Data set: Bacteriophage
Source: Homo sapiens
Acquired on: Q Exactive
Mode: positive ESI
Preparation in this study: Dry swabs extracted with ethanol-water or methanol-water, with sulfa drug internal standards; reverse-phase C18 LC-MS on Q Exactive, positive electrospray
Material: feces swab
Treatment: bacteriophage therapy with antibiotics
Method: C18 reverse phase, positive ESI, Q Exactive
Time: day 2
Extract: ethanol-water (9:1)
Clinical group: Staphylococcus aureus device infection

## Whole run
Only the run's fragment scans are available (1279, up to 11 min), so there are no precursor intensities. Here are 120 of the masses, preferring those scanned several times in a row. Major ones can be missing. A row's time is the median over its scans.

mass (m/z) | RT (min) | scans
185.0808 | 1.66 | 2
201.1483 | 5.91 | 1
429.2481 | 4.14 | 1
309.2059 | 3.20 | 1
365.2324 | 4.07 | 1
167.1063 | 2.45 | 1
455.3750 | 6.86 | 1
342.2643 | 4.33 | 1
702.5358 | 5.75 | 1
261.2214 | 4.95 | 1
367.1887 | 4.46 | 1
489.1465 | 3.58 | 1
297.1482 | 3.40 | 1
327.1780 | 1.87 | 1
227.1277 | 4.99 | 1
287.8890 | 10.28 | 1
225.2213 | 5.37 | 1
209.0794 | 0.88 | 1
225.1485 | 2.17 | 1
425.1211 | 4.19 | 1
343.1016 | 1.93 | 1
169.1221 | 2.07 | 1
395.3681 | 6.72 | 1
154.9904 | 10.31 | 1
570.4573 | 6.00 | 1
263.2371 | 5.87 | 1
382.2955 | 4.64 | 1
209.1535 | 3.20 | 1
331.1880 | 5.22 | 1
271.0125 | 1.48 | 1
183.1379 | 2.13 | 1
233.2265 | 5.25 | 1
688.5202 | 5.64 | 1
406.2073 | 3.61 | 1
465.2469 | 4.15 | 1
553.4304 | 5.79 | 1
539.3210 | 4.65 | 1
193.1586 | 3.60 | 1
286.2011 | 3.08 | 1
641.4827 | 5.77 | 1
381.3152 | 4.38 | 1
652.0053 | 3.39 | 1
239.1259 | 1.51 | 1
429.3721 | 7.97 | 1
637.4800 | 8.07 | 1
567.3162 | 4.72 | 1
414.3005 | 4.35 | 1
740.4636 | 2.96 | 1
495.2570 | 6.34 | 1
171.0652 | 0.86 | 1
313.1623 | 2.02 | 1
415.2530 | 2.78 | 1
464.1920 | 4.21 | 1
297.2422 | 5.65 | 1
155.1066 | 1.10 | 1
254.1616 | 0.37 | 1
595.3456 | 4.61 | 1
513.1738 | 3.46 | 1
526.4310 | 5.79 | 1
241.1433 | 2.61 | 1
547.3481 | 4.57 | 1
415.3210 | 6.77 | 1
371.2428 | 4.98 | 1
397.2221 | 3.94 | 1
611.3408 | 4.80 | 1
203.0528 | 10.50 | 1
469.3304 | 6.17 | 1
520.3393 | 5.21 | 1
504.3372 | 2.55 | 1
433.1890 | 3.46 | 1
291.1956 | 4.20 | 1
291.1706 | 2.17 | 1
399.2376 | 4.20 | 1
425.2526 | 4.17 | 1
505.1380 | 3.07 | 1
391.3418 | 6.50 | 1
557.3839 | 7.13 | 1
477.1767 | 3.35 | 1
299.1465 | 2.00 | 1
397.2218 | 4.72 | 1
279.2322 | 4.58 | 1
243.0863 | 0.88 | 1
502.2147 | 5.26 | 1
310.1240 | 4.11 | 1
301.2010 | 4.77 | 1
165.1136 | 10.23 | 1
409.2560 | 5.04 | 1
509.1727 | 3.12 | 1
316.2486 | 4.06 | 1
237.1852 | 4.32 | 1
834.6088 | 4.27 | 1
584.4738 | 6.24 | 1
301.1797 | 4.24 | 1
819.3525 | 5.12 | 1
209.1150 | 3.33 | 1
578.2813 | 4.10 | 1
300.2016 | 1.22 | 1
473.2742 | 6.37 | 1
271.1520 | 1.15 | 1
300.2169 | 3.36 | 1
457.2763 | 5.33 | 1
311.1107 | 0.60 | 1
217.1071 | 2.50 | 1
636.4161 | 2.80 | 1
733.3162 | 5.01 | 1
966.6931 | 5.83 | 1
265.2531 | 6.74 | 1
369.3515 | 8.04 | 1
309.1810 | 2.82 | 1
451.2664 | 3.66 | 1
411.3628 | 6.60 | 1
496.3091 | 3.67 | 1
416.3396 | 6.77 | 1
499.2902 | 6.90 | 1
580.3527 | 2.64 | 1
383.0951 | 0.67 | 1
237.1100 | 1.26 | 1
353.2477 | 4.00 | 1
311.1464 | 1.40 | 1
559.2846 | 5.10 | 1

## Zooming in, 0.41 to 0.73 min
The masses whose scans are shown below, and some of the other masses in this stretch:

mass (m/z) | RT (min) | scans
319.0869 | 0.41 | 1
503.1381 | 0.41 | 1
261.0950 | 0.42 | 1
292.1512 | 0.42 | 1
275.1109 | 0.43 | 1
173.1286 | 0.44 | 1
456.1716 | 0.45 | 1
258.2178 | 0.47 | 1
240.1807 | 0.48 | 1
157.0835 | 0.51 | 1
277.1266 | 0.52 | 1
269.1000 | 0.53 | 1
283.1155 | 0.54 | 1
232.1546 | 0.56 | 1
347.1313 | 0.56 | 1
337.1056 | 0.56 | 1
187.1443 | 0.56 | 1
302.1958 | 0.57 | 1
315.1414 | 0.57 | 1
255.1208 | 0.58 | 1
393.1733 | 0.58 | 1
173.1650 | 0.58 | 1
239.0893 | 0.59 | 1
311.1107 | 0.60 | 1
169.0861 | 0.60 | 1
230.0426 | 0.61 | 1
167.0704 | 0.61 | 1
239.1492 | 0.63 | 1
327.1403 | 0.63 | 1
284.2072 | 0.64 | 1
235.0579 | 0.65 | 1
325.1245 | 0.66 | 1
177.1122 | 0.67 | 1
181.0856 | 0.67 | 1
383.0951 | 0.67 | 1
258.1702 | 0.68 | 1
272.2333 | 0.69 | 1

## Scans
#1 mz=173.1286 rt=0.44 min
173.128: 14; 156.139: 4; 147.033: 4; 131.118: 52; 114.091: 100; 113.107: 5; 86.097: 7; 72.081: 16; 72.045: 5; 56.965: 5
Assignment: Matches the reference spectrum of N-(4-acetamidobutyl)acetamide. Formula C8H16N2O2, ion [M+H]+, structure CC(=O)NCCCCNC(C)=O. (Carboxylic acids and derivatives).
Assigned peaks: 72.045 C3H6NO+; 72.081 C4H10N+; 86.097 C5H12N+; 113.107 C6H13N2+; 114.091 C6H12NO+ (piece *CCCCNC(C)=O); 131.118 C6H15N2O+; 173.128 C8H17N2O2+ precursor

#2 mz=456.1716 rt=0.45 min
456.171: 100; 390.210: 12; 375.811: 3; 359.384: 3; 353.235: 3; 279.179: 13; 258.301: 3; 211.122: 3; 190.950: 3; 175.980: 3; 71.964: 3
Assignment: C17H31N5NaO4S2+; most likely C17H31N5O4S2 as [M+Na]+. No structure assigned. Another ion of the same compound would help confirm this.
Assigned peaks: 211.122 C6H19N4O2S+; 279.179 C12H24N4NaO2+; 390.210 C17H29N5NaO4+; 456.171 C17H31N5NaO4S2+ precursor

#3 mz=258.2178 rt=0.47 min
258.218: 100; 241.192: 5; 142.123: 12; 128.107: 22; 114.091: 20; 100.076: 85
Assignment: C13H28N3O2+; most likely C13H27N3O2 as [M+H]+. No structure assigned.
Assigned peaks: 100.076 C5H10NO+; 114.091 C6H12NO+; 128.107 C7H14NO+; 142.123 C8H16NO+; 241.192 C13H25N2O2+; 258.218 C13H28N3O2+ precursor
Possible structures for C13H27N3O2 [M+H]+ (probability): CCCC(=O)NCCCCNCCCNC(C)=O (in silico) (12%); CCCC(=O)NCCCNCCCCNC(C)=O (in silico) (7%); other (81%)

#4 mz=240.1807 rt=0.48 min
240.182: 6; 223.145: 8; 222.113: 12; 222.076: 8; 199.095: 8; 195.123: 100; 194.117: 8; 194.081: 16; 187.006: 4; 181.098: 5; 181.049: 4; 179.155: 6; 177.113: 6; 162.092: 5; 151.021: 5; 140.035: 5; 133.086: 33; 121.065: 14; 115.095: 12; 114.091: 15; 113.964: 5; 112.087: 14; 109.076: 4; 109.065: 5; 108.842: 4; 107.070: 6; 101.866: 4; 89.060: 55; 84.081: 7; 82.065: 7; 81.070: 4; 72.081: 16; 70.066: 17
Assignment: C10H26NO5+; most likely C10H22O5 as [M+NH4]+. No structure assigned. Class: Organooxygen compounds. A better scan would help confirm this.
Assigned peaks: 81.070 C6H9+; 89.060 C4H9O2+; 107.070 C4H11O3+; 109.065 C7H9O+; 121.065 C8H9O+; 177.113 C8H17O4+; 195.123 C8H19O5+; 240.182 C10H26NO5+ precursor
Possible structures for C10H22O5 [M+NH4]+ (probability): 3,6,9,12-Tetraoxatetradecan-1-ol, CCOCCOCCOCCOCCO (39%); other (61%)

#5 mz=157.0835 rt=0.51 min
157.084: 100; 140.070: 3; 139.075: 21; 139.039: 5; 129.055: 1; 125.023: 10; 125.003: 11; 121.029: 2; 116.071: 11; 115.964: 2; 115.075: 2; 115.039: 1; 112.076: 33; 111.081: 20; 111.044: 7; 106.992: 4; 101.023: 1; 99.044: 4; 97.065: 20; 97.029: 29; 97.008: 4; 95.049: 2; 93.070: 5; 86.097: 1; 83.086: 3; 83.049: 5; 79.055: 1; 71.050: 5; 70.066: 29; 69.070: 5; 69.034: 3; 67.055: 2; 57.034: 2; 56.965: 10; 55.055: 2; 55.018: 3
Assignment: Fragments with one fitting formula: 116.071 C5H10NO2+, 115.075 C6H11O2+, 112.076 C6H10NO+, 111.044 C6H7O2+, 99.044 C5H7O2+, 97.029 C5H5O2+, 83.049 C5H7O+.

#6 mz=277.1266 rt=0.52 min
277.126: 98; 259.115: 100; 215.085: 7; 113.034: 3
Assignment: Tentative composition C10H22NaO7+. A better scan would help confirm this.
Assigned peaks: 259.115 C10H20NaO6+; 277.126 C10H22NaO7+ precursor

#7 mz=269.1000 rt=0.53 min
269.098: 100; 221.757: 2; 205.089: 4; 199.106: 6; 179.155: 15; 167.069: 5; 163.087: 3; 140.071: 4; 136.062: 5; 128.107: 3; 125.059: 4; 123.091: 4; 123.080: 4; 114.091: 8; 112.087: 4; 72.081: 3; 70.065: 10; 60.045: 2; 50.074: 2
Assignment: Fragments with one fitting formula: 140.071 C7H10NO2+, 136.062 C5H6N5+, 123.080 C8H11O+, 112.087 C5H10N3+, 72.081 C4H10N+, 70.065 C4H8N+, 60.045 C2H6NO+.

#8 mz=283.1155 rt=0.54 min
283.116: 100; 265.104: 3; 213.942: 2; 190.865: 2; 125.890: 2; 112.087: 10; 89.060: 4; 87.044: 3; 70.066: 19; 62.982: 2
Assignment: Formula candidates: C10H15N6O4+ 0.67. If right, neutral C10H14N6O4, [M+H]+. Assuming C10H15N6O4+: fragments: 265.104 C10H13N6O3+, 112.087 C5H10N3+, 89.060 C4H9O2+, 87.044 C4H7O2+, 70.066 C4H8N+. Neutral losses: H2O to 265.104.

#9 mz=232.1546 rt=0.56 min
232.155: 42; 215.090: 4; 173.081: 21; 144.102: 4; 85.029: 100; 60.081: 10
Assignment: C11H22NO4, seen as [M]+: CAR 4:0. (acylcarnitine).
Assigned peaks: 60.081 C3H10N+; 85.029 C4H5O2+; 144.102 C7H14NO2+; 173.081 C8H13O4+; 232.155 C11H22NO4+ precursor

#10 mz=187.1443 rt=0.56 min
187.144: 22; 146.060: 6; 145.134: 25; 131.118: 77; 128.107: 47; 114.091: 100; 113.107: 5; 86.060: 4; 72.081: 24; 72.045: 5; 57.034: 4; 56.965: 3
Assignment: C9H19N2O2+; most likely C9H18N2O2 as [M+H]+. No structure assigned. Class: Carboxylic acids and derivatives.
Assigned peaks: 57.034 C3H5O+; 72.045 C3H6NO+; 72.081 C4H10N+; 113.107 C6H13N2+; 114.091 C6H12NO+; 128.107 C7H14NO+; 131.118 C6H15N2O+; 145.134 C7H17N2O+; 187.144 C9H19N2O2+ precursor
Possible structures for C9H18N2O2 [M+H]+ (probability): N-(4-acetamidobutyl)propanamide, CCC(=O)NCCCCNC(C)=O (in silico) (23%); other (77%)

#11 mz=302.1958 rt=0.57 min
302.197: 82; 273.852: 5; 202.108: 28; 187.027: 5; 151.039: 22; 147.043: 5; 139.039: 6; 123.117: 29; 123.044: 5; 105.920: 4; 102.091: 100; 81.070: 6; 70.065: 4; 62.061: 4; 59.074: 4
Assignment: C15H28NO5+; most likely C15H27NO5 as [M+H]+. No structure assigned.
Assigned peaks: 62.061 C2H8NO+; 70.065 C4H8N+; 81.070 C6H9+; 102.091 C5H12NO+; 123.044 C7H7O2+; 123.117 C9H15+; 139.039 C7H7O3+; 151.039 C8H7O3+; 202.108 C9H16NO4+; 302.197 C15H28NO5+ precursor
Possible structures for C15H27NO5 [M+H]+ (probability): CC1(C)CC(OC(=O)CCC(=O)O)CC(C)(C)N1CCO (24%); CC1(C)CC(O)CC(C)(C)N1C(CCCC(=O)O)C(=O)O (in silico) (3%); other (73%)

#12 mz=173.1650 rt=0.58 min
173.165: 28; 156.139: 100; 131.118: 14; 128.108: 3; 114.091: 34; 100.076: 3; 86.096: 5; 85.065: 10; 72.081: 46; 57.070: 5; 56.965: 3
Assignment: C9H21N2O+; most likely C9H20N2O as [M+H]+. No structure assigned. Class: Carboximidic acids and derivatives.
Assigned peaks: 57.070 C4H9+; 72.081 C4H10N+; 85.065 C5H9O+; 86.096 C5H12N+; 114.091 C6H12NO+; 131.118 C6H15N2O+; 156.139 C9H18NO+; 173.165 C9H21N2O+ precursor

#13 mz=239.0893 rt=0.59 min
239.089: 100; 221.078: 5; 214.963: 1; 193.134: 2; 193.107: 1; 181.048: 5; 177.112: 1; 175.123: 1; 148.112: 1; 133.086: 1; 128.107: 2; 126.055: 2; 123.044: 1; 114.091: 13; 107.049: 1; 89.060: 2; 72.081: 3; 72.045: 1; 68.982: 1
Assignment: Composition C10H16NaO5+; not identified further. A better scan would help confirm this.

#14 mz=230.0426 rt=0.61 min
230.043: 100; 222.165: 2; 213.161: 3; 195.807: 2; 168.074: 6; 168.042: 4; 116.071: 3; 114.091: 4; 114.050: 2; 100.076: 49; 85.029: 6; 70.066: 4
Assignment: Composition C10H9NNaO4+; not identified further. Another ion of the same compound would help confirm this.

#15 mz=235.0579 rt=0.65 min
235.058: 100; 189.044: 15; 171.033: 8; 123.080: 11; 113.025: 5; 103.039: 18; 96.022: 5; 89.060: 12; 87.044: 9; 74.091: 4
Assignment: Composition C10H12NaO5+; not identified further. Another ion of the same compound would help confirm this.
Assigned peaks: 87.044 C4H7O2+; 89.060 C4H9O2+; 103.039 C4H7O3+; 123.080 C8H11O+; 235.058 C10H12NaO5+ precursor

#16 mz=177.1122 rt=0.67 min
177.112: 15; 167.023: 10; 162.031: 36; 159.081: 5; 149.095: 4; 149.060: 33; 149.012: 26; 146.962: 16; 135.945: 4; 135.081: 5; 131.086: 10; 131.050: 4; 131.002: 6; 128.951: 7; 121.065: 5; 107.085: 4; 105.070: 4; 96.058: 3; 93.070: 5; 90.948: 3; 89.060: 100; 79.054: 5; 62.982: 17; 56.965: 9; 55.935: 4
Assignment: Composition C8H17O4+; not identified further.

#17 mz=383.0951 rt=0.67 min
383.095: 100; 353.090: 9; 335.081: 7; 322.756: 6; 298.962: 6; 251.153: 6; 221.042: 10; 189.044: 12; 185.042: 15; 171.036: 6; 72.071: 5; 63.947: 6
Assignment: Tentative composition C15H20NaO10+.

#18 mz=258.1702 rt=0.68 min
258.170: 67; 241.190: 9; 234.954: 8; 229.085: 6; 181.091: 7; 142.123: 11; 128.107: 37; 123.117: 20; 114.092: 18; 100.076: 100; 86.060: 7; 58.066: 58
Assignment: C13H24NO4+; most likely C13H23NO4 as [M+H]+. No structure assigned.
Assigned peaks: 58.066 C3H8N+; 86.060 C4H8NO+; 100.076 C5H10NO+; 114.092 C6H12NO+; 123.117 C9H15+; 128.107 C7H14NO+; 142.123 C8H16NO+; 258.170 C13H24NO4+ precursor

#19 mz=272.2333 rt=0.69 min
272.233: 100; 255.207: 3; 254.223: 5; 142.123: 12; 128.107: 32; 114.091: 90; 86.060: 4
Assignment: C14H30N3O2+; most likely C14H29N3O2 as [M+H]+. No structure assigned.
Assigned peaks: 86.060 C4H8NO+; 114.091 C6H12NO+; 128.107 C7H14NO+; 142.123 C8H16NO+; 254.223 C14H28N3O+; 272.233 C14H30N3O2+ precursor

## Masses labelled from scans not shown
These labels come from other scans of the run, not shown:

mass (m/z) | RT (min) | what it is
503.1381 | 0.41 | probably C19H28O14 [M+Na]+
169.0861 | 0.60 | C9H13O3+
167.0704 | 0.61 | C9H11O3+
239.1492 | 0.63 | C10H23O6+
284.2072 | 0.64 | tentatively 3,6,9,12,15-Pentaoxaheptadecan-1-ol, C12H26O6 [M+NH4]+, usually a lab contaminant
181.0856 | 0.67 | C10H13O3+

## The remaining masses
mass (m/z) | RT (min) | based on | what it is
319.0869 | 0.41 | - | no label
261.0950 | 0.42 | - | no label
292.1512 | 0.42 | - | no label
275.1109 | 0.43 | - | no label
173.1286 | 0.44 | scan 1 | putatively N-(4-acetamidobutyl)acetamide, C8H16N2O2 [M+H]+
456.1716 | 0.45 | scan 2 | probably C17H31N5O4S2 [M+Na]+
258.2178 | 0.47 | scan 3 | probably C13H27N3O2 [M+H]+
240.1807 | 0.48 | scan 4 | probably C10H22O5 [M+NH4]+
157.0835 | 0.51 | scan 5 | no label
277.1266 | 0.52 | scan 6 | tentatively C10H22NaO7+
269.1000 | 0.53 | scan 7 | no label
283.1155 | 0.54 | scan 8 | no label
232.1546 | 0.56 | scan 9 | putatively CAR 4:0, C11H22NO4 [M]+
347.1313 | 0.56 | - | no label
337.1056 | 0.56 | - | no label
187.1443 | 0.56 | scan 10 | probably C9H18N2O2 [M+H]+
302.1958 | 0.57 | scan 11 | probably C15H27NO5 [M+H]+
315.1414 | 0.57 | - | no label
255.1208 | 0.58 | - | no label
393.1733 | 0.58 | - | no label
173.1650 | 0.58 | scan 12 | probably C9H20N2O [M+H]+
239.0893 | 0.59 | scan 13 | probably C10H16NaO5+
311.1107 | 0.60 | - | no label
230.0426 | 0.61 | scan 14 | probably C10H9NNaO4+
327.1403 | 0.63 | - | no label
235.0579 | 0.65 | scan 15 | probably C10H12NaO5+
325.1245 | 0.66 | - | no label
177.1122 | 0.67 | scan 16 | probably C8H17O4+
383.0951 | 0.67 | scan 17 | tentatively C15H20NaO10+
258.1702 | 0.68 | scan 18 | probably C13H23NO4 [M+H]+
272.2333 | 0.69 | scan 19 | probably C14H29N3O2 [M+H]+